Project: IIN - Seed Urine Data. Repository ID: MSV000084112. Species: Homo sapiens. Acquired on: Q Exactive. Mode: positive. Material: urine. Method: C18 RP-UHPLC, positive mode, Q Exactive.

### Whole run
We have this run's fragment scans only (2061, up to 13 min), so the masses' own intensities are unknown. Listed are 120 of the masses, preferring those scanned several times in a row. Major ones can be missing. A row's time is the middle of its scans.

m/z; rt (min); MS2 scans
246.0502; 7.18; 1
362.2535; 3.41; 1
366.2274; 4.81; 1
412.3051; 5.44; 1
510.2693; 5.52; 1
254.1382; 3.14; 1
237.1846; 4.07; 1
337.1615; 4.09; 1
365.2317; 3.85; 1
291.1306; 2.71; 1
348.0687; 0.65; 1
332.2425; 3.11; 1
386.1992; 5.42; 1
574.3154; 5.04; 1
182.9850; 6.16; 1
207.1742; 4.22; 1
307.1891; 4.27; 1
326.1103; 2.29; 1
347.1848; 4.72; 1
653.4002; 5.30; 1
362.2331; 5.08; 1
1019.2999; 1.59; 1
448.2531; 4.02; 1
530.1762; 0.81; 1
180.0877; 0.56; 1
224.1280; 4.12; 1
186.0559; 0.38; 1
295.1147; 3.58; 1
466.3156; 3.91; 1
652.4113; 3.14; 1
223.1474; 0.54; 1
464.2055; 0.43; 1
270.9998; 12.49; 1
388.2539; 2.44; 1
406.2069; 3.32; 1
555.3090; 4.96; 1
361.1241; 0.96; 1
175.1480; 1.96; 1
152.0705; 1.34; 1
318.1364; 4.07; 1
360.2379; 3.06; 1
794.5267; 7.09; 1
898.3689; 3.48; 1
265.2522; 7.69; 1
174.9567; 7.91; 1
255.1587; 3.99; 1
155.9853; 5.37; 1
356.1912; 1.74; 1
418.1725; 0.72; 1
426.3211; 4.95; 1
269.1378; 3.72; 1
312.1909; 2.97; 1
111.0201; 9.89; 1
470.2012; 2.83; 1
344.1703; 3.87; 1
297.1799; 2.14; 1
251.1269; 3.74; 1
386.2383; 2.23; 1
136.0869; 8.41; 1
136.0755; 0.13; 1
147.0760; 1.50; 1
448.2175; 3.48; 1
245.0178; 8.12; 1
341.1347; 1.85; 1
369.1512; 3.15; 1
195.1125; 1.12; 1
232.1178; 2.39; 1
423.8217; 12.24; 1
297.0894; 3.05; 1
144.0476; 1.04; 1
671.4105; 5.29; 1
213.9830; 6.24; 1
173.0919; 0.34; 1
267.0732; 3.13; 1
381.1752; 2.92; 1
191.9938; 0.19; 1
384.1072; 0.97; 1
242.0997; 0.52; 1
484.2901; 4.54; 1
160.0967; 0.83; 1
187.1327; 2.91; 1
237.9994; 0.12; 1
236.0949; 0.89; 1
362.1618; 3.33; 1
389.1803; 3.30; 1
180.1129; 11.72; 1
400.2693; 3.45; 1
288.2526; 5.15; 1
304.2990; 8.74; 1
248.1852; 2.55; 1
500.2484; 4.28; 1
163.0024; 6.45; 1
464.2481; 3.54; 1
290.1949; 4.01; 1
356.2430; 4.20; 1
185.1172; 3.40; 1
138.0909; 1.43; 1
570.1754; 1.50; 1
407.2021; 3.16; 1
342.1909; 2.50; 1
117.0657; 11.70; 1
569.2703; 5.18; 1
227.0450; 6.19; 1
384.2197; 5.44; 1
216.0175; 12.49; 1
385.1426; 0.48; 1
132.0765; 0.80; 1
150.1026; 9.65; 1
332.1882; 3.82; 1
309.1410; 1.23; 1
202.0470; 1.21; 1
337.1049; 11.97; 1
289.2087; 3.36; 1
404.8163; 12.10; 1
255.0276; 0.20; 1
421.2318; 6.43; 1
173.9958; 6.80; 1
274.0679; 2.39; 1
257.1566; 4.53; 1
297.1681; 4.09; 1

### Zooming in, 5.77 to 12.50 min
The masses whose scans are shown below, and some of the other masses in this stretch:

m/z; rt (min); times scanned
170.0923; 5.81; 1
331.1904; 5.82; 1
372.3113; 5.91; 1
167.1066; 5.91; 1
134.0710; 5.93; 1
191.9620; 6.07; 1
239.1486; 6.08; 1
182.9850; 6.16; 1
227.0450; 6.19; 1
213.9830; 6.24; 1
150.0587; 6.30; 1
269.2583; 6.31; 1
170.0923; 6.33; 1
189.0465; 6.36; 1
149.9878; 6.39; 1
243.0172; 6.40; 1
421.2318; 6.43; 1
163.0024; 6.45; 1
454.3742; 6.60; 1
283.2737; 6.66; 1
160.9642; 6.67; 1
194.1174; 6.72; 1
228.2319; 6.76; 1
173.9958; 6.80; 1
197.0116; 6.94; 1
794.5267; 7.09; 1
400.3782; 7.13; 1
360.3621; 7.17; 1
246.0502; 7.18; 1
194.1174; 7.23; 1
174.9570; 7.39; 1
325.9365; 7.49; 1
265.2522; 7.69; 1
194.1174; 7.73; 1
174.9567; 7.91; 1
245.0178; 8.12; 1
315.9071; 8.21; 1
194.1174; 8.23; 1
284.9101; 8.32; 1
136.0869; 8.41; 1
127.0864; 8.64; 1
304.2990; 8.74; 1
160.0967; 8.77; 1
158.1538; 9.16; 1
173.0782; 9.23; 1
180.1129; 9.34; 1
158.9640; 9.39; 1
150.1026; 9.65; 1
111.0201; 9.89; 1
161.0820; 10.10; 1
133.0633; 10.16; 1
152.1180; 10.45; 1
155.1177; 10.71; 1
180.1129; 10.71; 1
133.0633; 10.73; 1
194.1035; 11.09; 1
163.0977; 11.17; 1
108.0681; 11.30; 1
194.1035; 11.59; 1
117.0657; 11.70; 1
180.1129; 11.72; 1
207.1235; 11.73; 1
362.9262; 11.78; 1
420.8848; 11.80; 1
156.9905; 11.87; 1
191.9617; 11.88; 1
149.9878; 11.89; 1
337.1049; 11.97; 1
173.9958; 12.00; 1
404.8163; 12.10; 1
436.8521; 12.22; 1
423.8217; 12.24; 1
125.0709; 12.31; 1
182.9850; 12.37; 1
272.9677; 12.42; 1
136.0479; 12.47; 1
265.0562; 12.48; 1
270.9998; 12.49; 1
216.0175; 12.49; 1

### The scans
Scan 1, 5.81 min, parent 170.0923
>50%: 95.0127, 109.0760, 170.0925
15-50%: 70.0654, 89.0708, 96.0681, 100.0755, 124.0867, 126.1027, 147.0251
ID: C7H12N3O2+; most likely C7H11N3O2 as [M+H]+. No structure assigned.
Annotated peaks: 70.0654: C4H8N+ | 89.0708: C3H9N2O+ (C4H3NO lost) | 95.0127: C5H3O2+ (C2H9N3 lost) | 100.0755: C5H10NO+ (C2H2N2O lost) | 109.0760: C6H9N2+ (CH3NO2 lost) | 124.0867: C6H10N3+ (CH2O2 lost) | 126.1027: C6H12N3+ (CO2 lost) | 170.0925: C7H12N3O2+ (precursor)
Structure candidates for C7H11N3O2 [M+H]+, most likely first: 3-methylhistidine, Cn1cncc1CC(N)C(=O)O, p=0.27 | 1-Methyl-L-histidine, Cn1cnc(CC(N)C(=O)O)c1, p=0.11 | other, p=0.62

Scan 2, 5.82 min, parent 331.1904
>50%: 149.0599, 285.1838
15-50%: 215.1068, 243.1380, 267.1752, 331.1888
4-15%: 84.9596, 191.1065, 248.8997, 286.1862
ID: Tentatively Carnosol, CC(C)c1cc2c(c(O)c1O)C13CCCC(C)(C)C1CC2OC3=O (C20H26O4, [M+H]+).
Annotated peaks: 149.0599: C9H9O2+ | 191.1065: C12H15O2+ | 215.1068: C14H15O2+ | 243.1380: C16H19O2+ (C4H8O2 lost) | 267.1752: C19H23O+ (CH2O2 + H2O lost) | 285.1838: C19H25O2+ (CH2O2 lost) | 331.1888: C20H27O4+ (precursor)
Structure candidates for C20H26O4 [M+H]+, most likely first: Carnosol, CC(C)c1cc2c(c(O)c1O)C13CCCC(C)(C)C1CC2OC3=O, p=0.60 | CC(C)c1cc(O)c2c(c1O)C1CC3C(C)(C)CCCC23C(=O)O1, p=0.07 | CC(C)c1cc2c(c(O)c1O)C1C3CCC(C)(C)C1CC2OC3=O, p=0.04 | other, p=0.29

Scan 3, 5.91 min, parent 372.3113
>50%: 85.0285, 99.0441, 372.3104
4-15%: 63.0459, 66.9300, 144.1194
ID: Tentative composition C21H42NO4+. Class: Fatty Acyls. A better scan would help confirm this.
Annotated peaks: 85.0285: C4H5O2+ | 99.0441: C5H7O2+ | 372.3104: C21H42NO4+ (precursor)

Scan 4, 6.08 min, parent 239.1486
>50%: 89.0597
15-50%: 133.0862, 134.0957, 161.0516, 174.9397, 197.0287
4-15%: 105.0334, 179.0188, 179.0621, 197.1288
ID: Tentatively pentaethylene glycol, OCCOCCOCCOCCOCCO (C10H22O6, [M+H]+).
Annotated peaks: 89.0597: C4H9O2+ | 105.0334: C7H5O+ | 133.0862: C6H13O3+
Structure candidates for C10H22O6 [M+H]+, most likely first: pentaethylene glycol, OCCOCCOCCOCCOCCO, p=0.52 | other, p=0.48

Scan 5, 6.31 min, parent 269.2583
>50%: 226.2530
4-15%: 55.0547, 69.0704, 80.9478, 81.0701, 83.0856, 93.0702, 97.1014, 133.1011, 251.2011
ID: Tentative composition C16H33N2O+.
Annotated peaks: 55.0547: C4H7+ | 69.0704: C5H9+ | 81.0701: C6H9+ | 83.0856: C6H11+ | 93.0702: C7H9+ | 97.1014: C7H13+ | 133.1011: C10H13+ | 226.2530: C15H32N+ (HNCO lost)

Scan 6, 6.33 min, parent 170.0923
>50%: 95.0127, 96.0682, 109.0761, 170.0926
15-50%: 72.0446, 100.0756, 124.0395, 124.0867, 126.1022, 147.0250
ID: C7H12N3O2+; most likely C7H11N3O2 as [M+H]+. No structure assigned.
Annotated peaks: 72.0446: C3H6NO+ (C4H6N2O lost) | 95.0127: C5H3O2+ (C2H9N3 lost) | 100.0756: C5H10NO+ (C2H2N2O lost) | 109.0761: C6H9N2+ (CH3NO2 lost) | 124.0395: C6H6NO2+ (CH6N2 lost) | 124.0867: C6H10N3+ (CH2O2 lost) | 126.1022: C6H12N3+ (CO2 lost) | 170.0926: C7H12N3O2+ (precursor)
Structure candidates for C7H11N3O2 [M+H]+, most likely first: 3-methylhistidine, Cn1cncc1CC(N)C(=O)O, p=0.27 | 1-Methyl-L-histidine, Cn1cnc(CC(N)C(=O)O)c1, p=0.11 | other, p=0.62

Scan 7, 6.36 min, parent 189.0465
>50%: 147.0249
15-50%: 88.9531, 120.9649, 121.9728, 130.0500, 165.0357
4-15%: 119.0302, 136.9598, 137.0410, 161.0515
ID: Mass differences fit CO to 161.0515. Small ions: 130.0500 C5H8NO3+.

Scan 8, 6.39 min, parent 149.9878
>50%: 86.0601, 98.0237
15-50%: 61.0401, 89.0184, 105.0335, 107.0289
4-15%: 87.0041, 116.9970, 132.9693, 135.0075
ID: No annotation.

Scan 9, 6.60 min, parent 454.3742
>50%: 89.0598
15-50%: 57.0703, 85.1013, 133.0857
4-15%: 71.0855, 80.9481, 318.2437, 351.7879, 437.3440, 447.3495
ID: [M+NH4]+ of C23H48O7; a weak lead is CCCCCCCCCCCOCCOCCOCCOCCOCCOCCO or something close to it.
Annotated peaks: 57.0703: C4H9+ | 71.0855: C5H11+ | 85.1013: C6H13+ | 89.0598: C4H9O2+ | 133.0857: C6H13O3+

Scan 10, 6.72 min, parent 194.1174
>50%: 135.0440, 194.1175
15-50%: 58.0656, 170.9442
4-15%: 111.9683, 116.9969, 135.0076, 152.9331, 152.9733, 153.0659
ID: Ion formula C11H16NO2+; adduct and structure open.
Annotated peaks: 58.0656: C3H8N+ | 135.0440: C8H7O2+ (C3H9N lost) | 194.1175: C11H16NO2+ (precursor)

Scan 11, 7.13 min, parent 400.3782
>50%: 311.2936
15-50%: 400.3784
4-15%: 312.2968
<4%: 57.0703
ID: C24H50NO3+; most likely C24H50NO3 as [M]+. No structure assigned.
Annotated peaks: 311.2936: C20H39O2+ (C4H11NO lost) | 400.3784: C24H50NO3+ (precursor)
Structure candidates for C24H50NO3 [M]+, most likely first: 2-hydroxyethyl-dimethyl-(2-octadecanoyloxyethyl)azanium, CCCCCCCCCCCCCCCCCC(=O)OCC[N+](C)(C)CCO, p=0.49 | other, p=0.51

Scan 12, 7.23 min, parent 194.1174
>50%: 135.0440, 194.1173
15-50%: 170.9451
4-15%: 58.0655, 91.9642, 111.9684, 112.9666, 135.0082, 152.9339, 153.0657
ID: Ion formula C11H16NO2+; adduct and structure open.
Annotated peaks: 58.0655: C3H8N+ | 135.0440: C8H7O2+ (C3H9N lost) | 194.1173: C11H16NO2+ (precursor)

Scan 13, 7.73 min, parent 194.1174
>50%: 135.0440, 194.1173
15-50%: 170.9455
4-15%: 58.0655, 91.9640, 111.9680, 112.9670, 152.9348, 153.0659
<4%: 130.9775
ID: Ion formula C11H16NO2+; adduct and structure open.
Annotated peaks: 58.0655: C3H8N+ | 135.0440: C8H7O2+ (C3H9N lost) | 194.1173: C11H16NO2+ (precursor)

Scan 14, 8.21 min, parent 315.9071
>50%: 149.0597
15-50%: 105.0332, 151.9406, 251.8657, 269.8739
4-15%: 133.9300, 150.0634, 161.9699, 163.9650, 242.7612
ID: Reads as inorganic or metal-containing ion.

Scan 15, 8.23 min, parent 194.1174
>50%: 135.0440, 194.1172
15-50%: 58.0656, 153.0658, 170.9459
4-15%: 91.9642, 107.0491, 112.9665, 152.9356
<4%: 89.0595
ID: Ion formula C11H16NO2+; adduct and structure open.
Annotated peaks: 58.0656: C3H8N+ | 107.0491: C7H7O+ (C4H9NO lost) | 135.0440: C8H7O2+ (C3H9N lost) | 194.1172: C11H16NO2+ (precursor)

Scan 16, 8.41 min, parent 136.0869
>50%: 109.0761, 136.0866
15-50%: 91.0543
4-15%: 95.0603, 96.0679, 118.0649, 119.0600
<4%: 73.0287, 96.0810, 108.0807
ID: Ion formula C7H10N3+; adduct and structure open.
Annotated peaks: 95.0603: C5H7N2+ (C2H3N lost) | 96.0810: C6H10N+ (CN2 lost) | 109.0761: C6H9N2+ (HCN lost) | 119.0600: C7H7N2+ (NH3 lost) | 136.0866: C7H10N3+ (precursor)

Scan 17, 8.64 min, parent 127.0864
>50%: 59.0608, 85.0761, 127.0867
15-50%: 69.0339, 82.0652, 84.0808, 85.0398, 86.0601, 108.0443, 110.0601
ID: Ion formula C6H11N2O+; adduct and structure open.
Annotated peaks: 59.0608: C2H7N2+ (C4H4O lost) | 69.0339: C4H5O+ (C2H6N2 lost) | 82.0652: C5H8N+ (CH3NO lost) | 84.0808: C5H10N+ (HNCO lost) | 85.0398: C3H5N2O+ (C3H6 lost) | 85.0761: C4H9N2+ (C2H2O lost) | 86.0601: C4H8NO+ (C2H3N lost) | 110.0601: C6H8NO+ (NH3 lost) | 127.0867: C6H11N2O+ (precursor)

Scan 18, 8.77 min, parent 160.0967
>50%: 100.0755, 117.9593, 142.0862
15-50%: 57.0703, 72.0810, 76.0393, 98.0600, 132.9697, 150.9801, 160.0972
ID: Mass differences fit H2O to 142.0862, C2H4O2 to 100.0755. Small ions: 142.0862 C7H12NO2+, 100.0755 C5H10NO+, 98.0600 C5H8NO+, 76.0393 C2H6NO2+, 72.0810 C4H10N+, 57.0703 C4H9+.

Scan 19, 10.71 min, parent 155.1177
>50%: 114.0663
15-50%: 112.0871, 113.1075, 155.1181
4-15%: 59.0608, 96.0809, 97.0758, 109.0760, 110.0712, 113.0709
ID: Tentative composition C8H15N2O+. This spectrum alone may not be enough to confirm it. Some main peaks are unassigned, so the spectrum may be mixed.

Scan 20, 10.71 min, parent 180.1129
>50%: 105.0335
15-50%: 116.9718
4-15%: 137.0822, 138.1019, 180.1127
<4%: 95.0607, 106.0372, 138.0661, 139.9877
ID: C9H14N3O+; most likely C9H13N3O as [M+H]+. No structure assigned.
Annotated peaks: 105.0335: C7H5O+ (C2H9N3 lost) | 138.1019: C7H12N3+ (C2H2O lost) | 180.1127: C9H14N3O+ (precursor)

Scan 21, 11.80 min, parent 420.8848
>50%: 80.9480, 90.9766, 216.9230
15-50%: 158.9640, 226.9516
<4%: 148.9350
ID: Reads as inorganic or metal-containing ion.

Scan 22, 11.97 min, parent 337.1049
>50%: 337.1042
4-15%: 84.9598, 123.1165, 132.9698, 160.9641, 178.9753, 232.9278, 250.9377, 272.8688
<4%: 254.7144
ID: Small ions: 123.1165 C9H15+.

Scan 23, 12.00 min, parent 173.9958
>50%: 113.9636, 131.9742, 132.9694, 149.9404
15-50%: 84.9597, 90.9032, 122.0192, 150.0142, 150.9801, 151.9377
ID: Reads as inorganic or metal-containing ion.

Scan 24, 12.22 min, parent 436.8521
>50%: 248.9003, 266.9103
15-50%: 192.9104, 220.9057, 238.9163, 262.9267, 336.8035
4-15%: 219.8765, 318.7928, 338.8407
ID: Reads as inorganic or metal-containing ion.

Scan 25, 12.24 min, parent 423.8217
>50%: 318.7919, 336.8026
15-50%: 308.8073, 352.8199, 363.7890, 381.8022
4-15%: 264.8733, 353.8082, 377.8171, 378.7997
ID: Reads as inorganic or metal-containing ion.

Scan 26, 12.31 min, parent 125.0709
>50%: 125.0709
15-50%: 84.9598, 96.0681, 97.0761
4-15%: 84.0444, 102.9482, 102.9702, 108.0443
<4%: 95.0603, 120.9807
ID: C6H9N2O+; most likely C6H8N2O as [M+H]+. No structure assigned.
Annotated peaks: 84.0444: C4H6NO+ (C2H3N lost) | 95.0603: C5H7N2+ (CH2O lost) | 97.0761: C5H9N2+ (CO lost) | 108.0443: C6H6NO+ (NH3 lost) | 125.0709: C6H9N2O+ (precursor)

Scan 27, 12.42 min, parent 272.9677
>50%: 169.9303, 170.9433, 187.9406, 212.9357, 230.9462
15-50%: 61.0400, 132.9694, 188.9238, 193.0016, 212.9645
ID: Reads as inorganic or metal-containing ion.

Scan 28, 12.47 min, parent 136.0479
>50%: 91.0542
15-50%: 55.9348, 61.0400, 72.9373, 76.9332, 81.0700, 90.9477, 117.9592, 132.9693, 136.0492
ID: Ion formula C4H7N3NaO+; adduct and structure open. Another ion of the same compound would help confirm this. Some main peaks are unassigned, so the spectrum may be mixed.

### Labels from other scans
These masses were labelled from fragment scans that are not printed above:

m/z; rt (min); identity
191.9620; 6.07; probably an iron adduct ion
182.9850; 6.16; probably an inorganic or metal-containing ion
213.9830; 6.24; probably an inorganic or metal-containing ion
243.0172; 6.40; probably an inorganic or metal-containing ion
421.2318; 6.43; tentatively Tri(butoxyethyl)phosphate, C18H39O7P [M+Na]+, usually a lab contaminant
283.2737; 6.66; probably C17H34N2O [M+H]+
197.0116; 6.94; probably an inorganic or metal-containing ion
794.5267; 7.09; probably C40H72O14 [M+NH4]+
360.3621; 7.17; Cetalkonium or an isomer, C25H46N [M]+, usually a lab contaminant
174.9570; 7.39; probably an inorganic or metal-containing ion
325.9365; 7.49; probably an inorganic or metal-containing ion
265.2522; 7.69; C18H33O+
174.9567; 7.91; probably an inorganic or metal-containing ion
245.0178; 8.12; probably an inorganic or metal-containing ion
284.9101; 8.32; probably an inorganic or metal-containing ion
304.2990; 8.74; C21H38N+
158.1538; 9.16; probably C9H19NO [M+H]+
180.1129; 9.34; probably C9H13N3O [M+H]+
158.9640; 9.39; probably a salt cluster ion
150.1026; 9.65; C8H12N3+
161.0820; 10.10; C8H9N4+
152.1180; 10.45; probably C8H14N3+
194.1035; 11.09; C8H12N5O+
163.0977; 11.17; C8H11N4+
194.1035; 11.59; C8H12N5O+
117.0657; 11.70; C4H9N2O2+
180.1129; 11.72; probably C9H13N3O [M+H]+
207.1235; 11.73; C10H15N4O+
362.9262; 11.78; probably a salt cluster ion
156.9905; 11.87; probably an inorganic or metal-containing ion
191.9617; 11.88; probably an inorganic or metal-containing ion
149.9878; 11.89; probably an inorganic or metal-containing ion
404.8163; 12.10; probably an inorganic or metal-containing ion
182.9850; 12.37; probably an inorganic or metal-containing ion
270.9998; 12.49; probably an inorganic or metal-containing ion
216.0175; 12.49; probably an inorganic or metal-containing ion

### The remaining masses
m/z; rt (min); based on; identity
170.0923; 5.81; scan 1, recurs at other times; probably C7H11N3O2 [M+H]+ (perhaps background, or a peak's tail)
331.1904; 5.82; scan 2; tentatively Carnosol, C20H26O4 [M+H]+
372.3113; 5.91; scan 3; tentatively C21H42NO4+
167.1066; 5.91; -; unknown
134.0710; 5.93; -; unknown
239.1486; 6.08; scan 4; tentatively pentaethylene glycol, C10H22O6 [M+H]+, usually a lab contaminant
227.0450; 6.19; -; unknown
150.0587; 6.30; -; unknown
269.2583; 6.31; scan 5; tentatively C16H33N2O+
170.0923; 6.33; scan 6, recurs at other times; probably C7H11N3O2 [M+H]+ (perhaps background, or a peak's tail)
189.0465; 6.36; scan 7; unknown
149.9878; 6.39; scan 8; unknown
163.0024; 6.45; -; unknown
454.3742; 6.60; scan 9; tentatively CCCCCCCCCCCOCCOCCOCCOCCOCCOCCO or an isomer, C23H48O7 [M+NH4]+, usually a lab contaminant
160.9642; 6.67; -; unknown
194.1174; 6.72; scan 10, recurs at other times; C11H16NO2+ (perhaps background, or a peak's tail)
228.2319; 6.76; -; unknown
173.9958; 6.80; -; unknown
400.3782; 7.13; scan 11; probably C24H50NO3 [M]+
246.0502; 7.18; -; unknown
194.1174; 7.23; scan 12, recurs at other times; C11H16NO2+ (perhaps background, or a peak's tail)
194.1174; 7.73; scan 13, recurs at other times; C11H16NO2+ (perhaps background, or a peak's tail)
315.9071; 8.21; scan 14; probably an inorganic or metal-containing ion
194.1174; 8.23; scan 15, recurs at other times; C11H16NO2+ (perhaps background, or a peak's tail)
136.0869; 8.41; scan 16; C7H10N3+
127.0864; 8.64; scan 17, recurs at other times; C6H11N2O+ (perhaps background, or a peak's tail)
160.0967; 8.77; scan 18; unknown
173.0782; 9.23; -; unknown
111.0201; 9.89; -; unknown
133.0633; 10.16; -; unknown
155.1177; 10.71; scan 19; tentatively C8H15N2O+ (the spectrum may be mixed)
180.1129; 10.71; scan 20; probably C9H13N3O [M+H]+
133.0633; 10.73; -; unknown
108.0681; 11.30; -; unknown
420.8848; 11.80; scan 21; probably an inorganic or metal-containing ion
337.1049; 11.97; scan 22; unknown
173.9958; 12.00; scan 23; probably an inorganic or metal-containing ion
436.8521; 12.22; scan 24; probably an inorganic or metal-containing ion
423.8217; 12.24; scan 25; probably an inorganic or metal-containing ion
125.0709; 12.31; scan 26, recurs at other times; probably C6H8N2O [M+H]+ (perhaps background, or a peak's tail)
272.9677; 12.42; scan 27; probably an inorganic or metal-containing ion
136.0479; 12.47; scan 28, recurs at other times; probably C4H7N3NaO+ (the spectrum may be mixed) (perhaps background, or a peak's tail)
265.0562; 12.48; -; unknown